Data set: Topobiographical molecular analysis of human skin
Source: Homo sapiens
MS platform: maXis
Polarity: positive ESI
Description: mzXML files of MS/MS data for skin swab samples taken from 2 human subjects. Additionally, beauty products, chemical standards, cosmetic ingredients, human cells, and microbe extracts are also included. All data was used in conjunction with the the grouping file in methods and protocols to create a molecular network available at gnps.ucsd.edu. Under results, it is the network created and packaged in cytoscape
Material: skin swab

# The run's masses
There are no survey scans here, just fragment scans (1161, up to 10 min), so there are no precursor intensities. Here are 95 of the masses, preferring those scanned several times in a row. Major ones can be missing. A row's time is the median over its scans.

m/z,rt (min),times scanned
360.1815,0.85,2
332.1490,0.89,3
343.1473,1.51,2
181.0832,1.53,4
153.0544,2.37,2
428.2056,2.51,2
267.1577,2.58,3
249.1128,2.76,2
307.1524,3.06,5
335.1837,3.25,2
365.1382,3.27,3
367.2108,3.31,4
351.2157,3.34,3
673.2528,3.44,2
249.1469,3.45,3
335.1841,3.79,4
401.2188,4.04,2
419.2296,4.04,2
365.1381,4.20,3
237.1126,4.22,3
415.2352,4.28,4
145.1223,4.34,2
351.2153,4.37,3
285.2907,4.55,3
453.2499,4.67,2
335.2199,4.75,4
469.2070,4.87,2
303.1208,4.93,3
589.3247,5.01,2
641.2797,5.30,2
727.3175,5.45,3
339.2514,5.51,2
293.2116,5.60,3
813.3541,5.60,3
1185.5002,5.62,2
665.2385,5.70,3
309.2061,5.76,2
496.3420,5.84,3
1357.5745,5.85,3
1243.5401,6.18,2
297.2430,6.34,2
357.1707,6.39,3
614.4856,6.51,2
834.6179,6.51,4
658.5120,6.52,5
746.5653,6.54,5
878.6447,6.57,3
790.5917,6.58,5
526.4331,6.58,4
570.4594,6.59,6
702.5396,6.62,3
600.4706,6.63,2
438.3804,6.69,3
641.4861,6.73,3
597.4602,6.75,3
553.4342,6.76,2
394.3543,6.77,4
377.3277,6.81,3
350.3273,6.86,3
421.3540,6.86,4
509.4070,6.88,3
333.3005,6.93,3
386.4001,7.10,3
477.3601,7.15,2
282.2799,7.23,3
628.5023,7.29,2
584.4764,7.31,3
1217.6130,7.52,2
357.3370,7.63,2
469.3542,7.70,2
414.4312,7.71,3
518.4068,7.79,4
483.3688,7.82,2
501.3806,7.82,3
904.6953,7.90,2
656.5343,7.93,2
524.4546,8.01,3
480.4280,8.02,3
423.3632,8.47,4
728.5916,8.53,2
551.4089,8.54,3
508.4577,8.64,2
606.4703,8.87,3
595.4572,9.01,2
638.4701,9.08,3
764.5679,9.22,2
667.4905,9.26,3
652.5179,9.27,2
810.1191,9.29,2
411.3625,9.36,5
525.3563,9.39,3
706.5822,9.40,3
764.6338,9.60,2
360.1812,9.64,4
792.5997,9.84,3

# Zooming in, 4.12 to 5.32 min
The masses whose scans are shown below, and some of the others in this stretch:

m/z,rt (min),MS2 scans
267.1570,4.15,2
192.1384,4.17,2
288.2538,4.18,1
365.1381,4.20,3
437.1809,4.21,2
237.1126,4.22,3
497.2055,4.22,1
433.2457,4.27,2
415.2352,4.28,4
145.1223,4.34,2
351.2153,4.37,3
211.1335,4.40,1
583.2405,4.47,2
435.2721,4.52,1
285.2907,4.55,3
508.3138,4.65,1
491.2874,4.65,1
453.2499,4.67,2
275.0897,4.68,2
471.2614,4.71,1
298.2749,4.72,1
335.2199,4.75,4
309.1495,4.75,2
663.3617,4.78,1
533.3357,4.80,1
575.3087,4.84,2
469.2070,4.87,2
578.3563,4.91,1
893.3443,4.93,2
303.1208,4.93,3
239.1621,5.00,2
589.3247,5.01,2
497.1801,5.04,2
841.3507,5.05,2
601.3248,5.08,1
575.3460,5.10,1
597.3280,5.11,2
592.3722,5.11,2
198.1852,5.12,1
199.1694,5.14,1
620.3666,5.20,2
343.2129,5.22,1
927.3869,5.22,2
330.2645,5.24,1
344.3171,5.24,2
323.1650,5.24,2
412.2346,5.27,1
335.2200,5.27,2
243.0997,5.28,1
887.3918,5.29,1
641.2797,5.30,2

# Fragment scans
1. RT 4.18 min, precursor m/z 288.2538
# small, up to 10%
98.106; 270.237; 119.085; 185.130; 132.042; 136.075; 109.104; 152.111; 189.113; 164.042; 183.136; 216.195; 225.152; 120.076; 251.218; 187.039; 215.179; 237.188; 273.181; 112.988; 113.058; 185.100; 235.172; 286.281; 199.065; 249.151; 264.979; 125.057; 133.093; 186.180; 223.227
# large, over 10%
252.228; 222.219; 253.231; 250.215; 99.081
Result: Best ion formula, uncertain: C16H34NO3+. This scan alone may not settle the call.
Fragment ions: 99.081: C6H11O+ loss of C10H23NO2; 113.058: C6H9O2+; 119.085: C9H11+; 125.057: C7H9O2+; 216.195: C12H26NO2+ loss of C4H8O; 222.219: C15H28N+; 252.228: C16H30NO+ loss of 2 H2O

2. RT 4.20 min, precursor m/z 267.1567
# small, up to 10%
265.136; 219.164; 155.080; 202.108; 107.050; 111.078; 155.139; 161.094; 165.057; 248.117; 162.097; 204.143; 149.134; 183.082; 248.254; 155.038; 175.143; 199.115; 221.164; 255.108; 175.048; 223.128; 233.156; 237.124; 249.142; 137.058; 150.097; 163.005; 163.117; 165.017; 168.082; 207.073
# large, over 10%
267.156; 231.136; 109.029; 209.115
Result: Best ion formula, uncertain: C15H23O4+. This scan alone may not settle the call.

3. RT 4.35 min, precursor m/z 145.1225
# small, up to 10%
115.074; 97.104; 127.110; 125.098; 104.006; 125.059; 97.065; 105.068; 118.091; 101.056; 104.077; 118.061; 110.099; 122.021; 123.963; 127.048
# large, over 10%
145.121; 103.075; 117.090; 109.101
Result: Ion C8H17O2+, likely [M+H]+ of C8H16O2; structure open. This scan alone may not settle the call.
Possible structures for C8H16O2 [M+H]+ (probability): Valproic acid, CCCC(CCC)C(=O)O 0.31; Methyl heptanoate, CCCCCCC(=O)OC 0.09; octanoate, CCCCCCCC(=O)O 0.08; 2-Methylheptanoic acid, CCCCCC(C)C(=O)O 0.06; 2-Ethylhexanoic acid, CCCCC(CC)C(=O)O 0.05; none of these 0.41
Fragment ions: 97.065: C6H9O+; 103.075: C5H11O2+ loss of C3H6; 109.101: C8H13+ loss of 2 H2O; 115.074: C6H11O2+ loss of C2H6; 117.090: C6H13O2+ loss of C2H4; 127.110: C8H15O+ loss of H2O; 145.121: C8H17O2+ precursor

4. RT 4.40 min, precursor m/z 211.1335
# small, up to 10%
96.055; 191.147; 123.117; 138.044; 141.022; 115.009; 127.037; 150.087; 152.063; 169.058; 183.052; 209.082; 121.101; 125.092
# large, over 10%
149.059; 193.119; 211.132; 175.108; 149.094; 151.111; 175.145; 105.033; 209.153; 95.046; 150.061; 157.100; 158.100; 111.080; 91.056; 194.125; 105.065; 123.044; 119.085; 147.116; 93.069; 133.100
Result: Best ion formula, uncertain: C12H19O3+.
Fragment ions: 93.069: C7H9+ loss of C5H10O3; 105.033: C7H5O+; 111.080: C7H11O+ loss of C5H8O2; 119.085: C9H11+ loss of C3H8O3; 121.101: C9H13+ loss of C3H6O3; 123.044: C7H7O2+ loss of C5H12O; 123.117: C9H15+ loss of C3H4O3; 127.037: C6H7O3+ loss of C6H12; 133.100: C10H13+ loss of C2H6O3; 147.116: C11H15+ loss of CH2O2 + H2O; 149.059: C9H9O2+; 149.094: C10H13O+ loss of C2H6O2; 151.111: C10H15O+ loss of C2H4O2; 157.100: C12H13+ loss of 3 H2O; 193.119: C12H17O2+ loss of H2O; 211.132: C12H19O3+ precursor

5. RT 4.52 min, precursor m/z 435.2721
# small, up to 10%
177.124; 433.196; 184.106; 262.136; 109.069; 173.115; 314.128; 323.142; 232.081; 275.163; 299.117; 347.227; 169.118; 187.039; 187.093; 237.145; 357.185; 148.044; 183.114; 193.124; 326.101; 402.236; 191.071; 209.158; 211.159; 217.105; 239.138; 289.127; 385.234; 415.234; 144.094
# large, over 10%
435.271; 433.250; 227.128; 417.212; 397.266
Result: Best ion formula, uncertain: C23H40NaO6+. This ion alone may not settle the call.

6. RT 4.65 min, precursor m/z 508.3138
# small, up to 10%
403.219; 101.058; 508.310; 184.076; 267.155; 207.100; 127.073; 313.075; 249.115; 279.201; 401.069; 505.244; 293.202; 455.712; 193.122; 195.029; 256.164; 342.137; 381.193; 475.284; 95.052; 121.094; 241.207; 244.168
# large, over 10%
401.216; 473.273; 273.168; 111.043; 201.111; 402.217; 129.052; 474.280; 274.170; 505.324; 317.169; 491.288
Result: Ion C24H46NO10+, likely [M+NH4]+ of C24H42O10; structure open.
Possible structures for C24H42O10 [M+NH4]+ (probability): O=C(CCCCC(=O)OCCCCOC(=O)CCCCC(=O)OCCCCO)OCCCCO 0.41; none of these 0.59
Fragment ions: 101.058: C5H9O2+; 111.043: C6H7O2+; 127.073: C7H11O2+; 129.052: C6H9O3+; 184.076: C12H10NO+; 193.122: C12H17O2+; 201.111: C10H17O4+; 207.100: C12H15O3+; 244.168: C16H22NO+; 267.155: C15H23O4+; 273.168: C14H25O5+; 342.137: C12H24NO10+ loss of C12H22; 473.273: C24H41O9+ loss of H2O + NH3; 508.310: C24H46NO10+ precursor

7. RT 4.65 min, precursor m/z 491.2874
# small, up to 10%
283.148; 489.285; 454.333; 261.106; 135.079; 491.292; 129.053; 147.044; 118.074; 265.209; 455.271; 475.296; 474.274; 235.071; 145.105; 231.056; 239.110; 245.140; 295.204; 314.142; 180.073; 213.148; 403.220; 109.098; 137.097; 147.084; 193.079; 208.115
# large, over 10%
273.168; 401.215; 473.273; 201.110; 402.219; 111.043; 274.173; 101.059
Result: Appears at about the same time as scan 6, and together they fit one molecule, C24H42O10, as [M+NH4]+ there and [M+H]+ here. Tentatively O=C(CCCCC(=O)OCCCCOC(=O)CCCCC(=O)OCCCCO)OCCCCO (C24H42O10, [M+H]+). Likely class: Carboxylic acids and derivatives.
Possible structures for C24H42O10 [M+H]+ (probability): O=C(CCCCC(=O)OCCCCOC(=O)CCCCC(=O)OCCCCO)OCCCCO 0.60; none of these 0.40
Fragment ions: 101.059: C5H9O2+; 111.043: C6H7O2+; 129.053: C6H9O3+; 135.079: C9H11O+; 147.044: C9H7O2+; 201.110: C10H17O4+; 213.148: C12H21O3+; 235.071: C16H11O2+; 239.110: C9H19O7+; 273.168: C14H25O5+; 295.204: C21H27O+; 401.215: C20H33O8+ loss of C4H10O2; 473.273: C24H41O9+ loss of H2O

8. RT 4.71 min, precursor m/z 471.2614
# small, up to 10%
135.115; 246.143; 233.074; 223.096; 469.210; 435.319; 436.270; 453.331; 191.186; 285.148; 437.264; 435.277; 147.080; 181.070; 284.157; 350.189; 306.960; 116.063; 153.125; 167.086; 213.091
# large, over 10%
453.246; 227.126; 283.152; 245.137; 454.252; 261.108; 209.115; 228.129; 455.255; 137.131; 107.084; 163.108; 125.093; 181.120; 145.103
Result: Best ion formula, uncertain: C24H39O9+.
Fragment ions: 107.084: C8H11+; 125.093: C8H13O+; 135.115: C10H15+; 137.131: C10H17+; 147.080: C10H11O+; 153.125: C10H17O+; 181.070: C6H13O6+; 181.120: C11H17O2+; 209.115: C12H17O3+; 213.091: C14H13O2+; 223.096: C12H15O4+; 227.126: C12H19O4+; 245.137: C12H21O5+; 283.152: C15H23O5+ loss of C9H16O4; 453.246: C24H37O8+ loss of H2O

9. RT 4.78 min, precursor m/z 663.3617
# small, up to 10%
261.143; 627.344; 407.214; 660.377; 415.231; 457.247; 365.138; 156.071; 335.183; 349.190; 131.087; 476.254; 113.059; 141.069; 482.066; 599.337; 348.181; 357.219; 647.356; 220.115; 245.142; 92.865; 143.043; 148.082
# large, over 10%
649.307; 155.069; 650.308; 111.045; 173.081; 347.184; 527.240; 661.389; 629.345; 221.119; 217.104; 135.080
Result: Best ion formula, uncertain: C32H55O14+.

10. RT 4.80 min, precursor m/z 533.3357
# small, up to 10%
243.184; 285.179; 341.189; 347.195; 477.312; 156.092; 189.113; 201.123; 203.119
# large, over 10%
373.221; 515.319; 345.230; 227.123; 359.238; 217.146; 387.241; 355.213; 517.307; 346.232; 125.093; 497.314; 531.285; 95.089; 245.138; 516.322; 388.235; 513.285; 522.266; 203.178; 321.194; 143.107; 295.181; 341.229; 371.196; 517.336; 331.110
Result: Best ion formula, uncertain: C27H49O10+. This scan alone may not settle the call.

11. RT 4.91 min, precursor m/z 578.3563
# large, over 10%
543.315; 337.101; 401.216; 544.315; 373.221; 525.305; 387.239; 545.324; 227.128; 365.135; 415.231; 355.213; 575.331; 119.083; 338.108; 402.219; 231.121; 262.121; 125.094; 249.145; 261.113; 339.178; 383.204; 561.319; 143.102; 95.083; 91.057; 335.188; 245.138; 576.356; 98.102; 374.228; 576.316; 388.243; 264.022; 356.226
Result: Best ion formula, uncertain: C28H52NO11+. This scan alone may not settle the call.
Fragment ions: 95.083: C7H11+; 119.083: C9H11+; 125.094: C8H13O+; 231.121: C11H19O5+; 245.138: C12H21O5+; 249.145: C15H21O3+; 262.121: C18H16NO+; 338.108: C12H20NO10+; 356.226: C15H34NO8+; 373.221: C19H33O7+; 387.239: C20H35O7+ loss of C8H17NO4; 401.216: C20H33O8+ loss of C8H19NO3; 415.231: C21H35O8+ loss of C7H17NO3; 525.305: C28H45O9+ loss of 2 H2O + NH3; 543.315: C28H47O10+ loss of H2O + NH3; 561.319: C28H49O11+ loss of NH3

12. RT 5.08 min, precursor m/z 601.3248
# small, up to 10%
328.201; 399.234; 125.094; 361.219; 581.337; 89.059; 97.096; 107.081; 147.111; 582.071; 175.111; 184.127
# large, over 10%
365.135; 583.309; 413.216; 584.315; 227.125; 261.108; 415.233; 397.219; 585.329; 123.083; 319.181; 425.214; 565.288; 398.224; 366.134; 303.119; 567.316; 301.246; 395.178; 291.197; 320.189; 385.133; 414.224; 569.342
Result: Best ion formula, uncertain: C30H49O12+. This scan alone may not settle the call.
Fragment ions: 89.059: C4H9O2+; 125.094: C8H13O+; 175.111: C12H15O+; 227.125: C12H19O4+; 261.108: C15H17O4+; 303.119: C17H19O5+; 361.219: C18H33O7+; 385.133: C14H25O12+; 397.219: C21H33O7+; 399.234: C21H35O7+; 413.216: C21H33O8+ loss of C9H16O4; 415.233: C21H35O8+ loss of C9H14O4; 425.214: C22H33O8+ loss of C8H16O4; 583.309: C30H47O11+ loss of H2O

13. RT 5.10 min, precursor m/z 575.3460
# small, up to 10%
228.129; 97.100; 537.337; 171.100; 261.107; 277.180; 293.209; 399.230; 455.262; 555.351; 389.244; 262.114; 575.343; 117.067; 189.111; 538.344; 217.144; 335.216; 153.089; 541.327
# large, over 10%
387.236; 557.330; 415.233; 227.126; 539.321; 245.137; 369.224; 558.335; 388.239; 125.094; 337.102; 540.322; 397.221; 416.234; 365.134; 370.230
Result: Best ion formula, uncertain: C29H51O11+.
Fragment ions: 97.100: C7H13+; 125.094: C8H13O+; 153.089: C9H13O2+; 171.100: C9H15O3+; 189.111: C9H17O4+; 217.144: C11H21O4+; 227.126: C12H19O4+; 245.137: C12H21O5+; 261.107: C15H17O4+; 277.180: C17H25O3+; 293.209: C18H29O3+; 335.216: C20H31O4+; 369.224: C20H33O6+; 387.236: C20H35O7+ loss of C9H16O4; 397.221: C21H33O7+ loss of C8H18O4; 399.230: C21H35O7+ loss of C8H16O4; 415.233: C21H35O8+ loss of C8H16O3; 455.262: C24H39O8+ loss of C5H12O3; 539.321: C29H47O9+ loss of 2 H2O; 557.330: C29H49O10+ loss of H2O; 575.343: C29H51O11+ precursor

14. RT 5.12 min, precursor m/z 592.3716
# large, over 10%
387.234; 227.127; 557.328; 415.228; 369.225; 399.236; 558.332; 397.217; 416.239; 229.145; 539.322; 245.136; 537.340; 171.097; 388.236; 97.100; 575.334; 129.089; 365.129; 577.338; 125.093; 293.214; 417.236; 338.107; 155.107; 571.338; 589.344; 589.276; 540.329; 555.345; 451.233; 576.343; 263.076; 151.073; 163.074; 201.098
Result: The ion is C29H54NO11+. This scan alone may not settle the call.
Fragment ions: 97.100: C7H13+; 125.093: C8H13O+; 129.089: C7H13O2+; 151.073: C9H11O2+; 163.074: C10H11O2+; 227.127: C12H19O4+; 245.136: C12H21O5+; 338.107: C12H20NO10+; 369.225: C20H33O6+; 387.234: C20H35O7+; 399.236: C21H35O7+ loss of C8H19NO4; 415.228: C21H35O8+ loss of C8H19NO3; 539.322: C29H47O9+ loss of 2 H2O + NH3; 540.329: C25H50NO11+ loss of C4H4; 557.328: C29H49O10+ loss of H2O + NH3; 575.334: C29H51O11+ loss of NH3

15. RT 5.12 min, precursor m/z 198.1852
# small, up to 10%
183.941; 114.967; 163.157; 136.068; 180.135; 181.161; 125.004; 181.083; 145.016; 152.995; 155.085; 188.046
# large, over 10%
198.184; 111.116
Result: Best ion formula, uncertain: C12H24NO+.

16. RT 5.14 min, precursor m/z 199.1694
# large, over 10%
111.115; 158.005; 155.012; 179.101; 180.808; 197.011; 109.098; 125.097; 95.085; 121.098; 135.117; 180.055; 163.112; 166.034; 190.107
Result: Best ion formula, uncertain: C12H23O2+.

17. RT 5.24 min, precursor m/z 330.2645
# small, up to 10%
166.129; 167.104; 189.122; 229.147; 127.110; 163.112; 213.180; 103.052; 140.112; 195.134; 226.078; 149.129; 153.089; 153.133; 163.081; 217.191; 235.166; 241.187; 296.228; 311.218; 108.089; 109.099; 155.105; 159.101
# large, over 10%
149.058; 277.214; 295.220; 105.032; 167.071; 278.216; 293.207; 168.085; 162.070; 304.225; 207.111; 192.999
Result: Best ion formula, uncertain: C18H36NO4+.
Fragment ions: 103.052: C8H7+; 105.032: C7H5O+; 109.099: C8H13+; 127.110: C8H15O+; 149.058: C9H9O2+; 153.089: C9H13O2+; 155.105: C9H15O2+ loss of C9H21NO2; 159.101: C8H15O3+ loss of C10H21NO; 163.112: C11H15O+; 167.104: C10H15O2+; 217.191: C16H25+; 235.166: C15H23O2+; 277.214: C18H29O2+ loss of 2 H2O + NH3

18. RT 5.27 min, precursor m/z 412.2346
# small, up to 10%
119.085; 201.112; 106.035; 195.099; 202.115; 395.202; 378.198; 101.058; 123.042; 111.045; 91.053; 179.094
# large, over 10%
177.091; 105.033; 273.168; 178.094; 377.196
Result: Ion C21H34NO7+, likely [M+NH4]+ of C21H30O7; structure open.
Fragment ions: 105.033: C7H5O+; 119.085: C9H11+; 177.091: C11H13O2+; 201.112: C10H17O4+; 273.168: C14H25O5+ loss of C7H9NO2; 377.196: C21H29O6+ loss of H2O + NH3

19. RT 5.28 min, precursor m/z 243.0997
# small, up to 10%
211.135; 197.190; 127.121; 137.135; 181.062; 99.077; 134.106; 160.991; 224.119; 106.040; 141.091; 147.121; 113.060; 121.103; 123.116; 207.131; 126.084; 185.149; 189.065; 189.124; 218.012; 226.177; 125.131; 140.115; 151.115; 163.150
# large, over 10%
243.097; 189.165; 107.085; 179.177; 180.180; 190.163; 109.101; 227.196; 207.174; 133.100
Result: Best ion formula, uncertain: C13H16NaO3+. This ion alone may not settle the call.

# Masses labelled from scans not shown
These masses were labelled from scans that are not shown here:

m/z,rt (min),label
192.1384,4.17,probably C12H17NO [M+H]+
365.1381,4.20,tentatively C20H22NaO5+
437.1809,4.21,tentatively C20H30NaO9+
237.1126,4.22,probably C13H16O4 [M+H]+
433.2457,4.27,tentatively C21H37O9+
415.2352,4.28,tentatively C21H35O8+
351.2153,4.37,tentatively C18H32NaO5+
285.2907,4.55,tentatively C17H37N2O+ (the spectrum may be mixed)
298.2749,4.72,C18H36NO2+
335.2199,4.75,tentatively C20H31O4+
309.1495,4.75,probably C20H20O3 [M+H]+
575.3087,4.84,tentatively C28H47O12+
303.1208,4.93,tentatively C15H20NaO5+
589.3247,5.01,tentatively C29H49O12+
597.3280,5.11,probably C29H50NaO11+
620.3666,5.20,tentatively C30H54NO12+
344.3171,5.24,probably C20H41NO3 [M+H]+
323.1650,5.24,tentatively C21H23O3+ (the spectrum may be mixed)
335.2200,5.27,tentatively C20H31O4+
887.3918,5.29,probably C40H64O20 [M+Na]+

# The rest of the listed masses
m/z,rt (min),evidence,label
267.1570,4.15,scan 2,tentatively C15H23O4+
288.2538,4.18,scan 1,tentatively C16H34NO3+
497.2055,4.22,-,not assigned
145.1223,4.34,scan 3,probably C8H16O2 [M+H]+
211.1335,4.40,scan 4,tentatively C12H19O3+
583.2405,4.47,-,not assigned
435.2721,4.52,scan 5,tentatively C23H40NaO6+
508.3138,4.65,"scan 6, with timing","probably [M+NH4]+ of the molecule that gives 491.2874 (C24H42O10), usually a lab contaminant"
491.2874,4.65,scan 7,"tentatively O=C(CCCCC(=O)OCCCCOC(=O)CCCCC(=O)OCCCCO)OCCCCO, C24H42O10 [M+H]+, usually a lab contaminant"
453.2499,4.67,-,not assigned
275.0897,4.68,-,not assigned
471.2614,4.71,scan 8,tentatively C24H39O9+
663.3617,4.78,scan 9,tentatively C32H55O14+
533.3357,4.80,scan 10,tentatively C27H49O10+
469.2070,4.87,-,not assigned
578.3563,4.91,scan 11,tentatively C28H52NO11+
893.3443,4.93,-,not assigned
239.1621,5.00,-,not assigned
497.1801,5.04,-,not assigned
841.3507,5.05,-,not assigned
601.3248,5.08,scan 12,tentatively C30H49O12+
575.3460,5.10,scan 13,tentatively C29H51O11+
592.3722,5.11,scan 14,probably C29H54NO11+
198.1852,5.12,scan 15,tentatively C12H24NO+
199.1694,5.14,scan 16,tentatively C12H23O2+
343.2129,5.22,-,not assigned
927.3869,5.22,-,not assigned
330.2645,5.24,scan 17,tentatively C18H36NO4+
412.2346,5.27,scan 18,probably C21H30O7 [M+NH4]+
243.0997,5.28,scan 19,tentatively C13H16NaO3+
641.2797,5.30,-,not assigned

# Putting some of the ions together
- At 4.65 min, 2 masses probably come from one molecule, tentatively O=C(CCCCC(=O)OCCCCOC(=O)CCCCC(=O)OCCCCO)OCCCCO (C24H42O10), usually a lab contaminant: 491.2874 [M+H]+ and 508.3138 [M+NH4]+.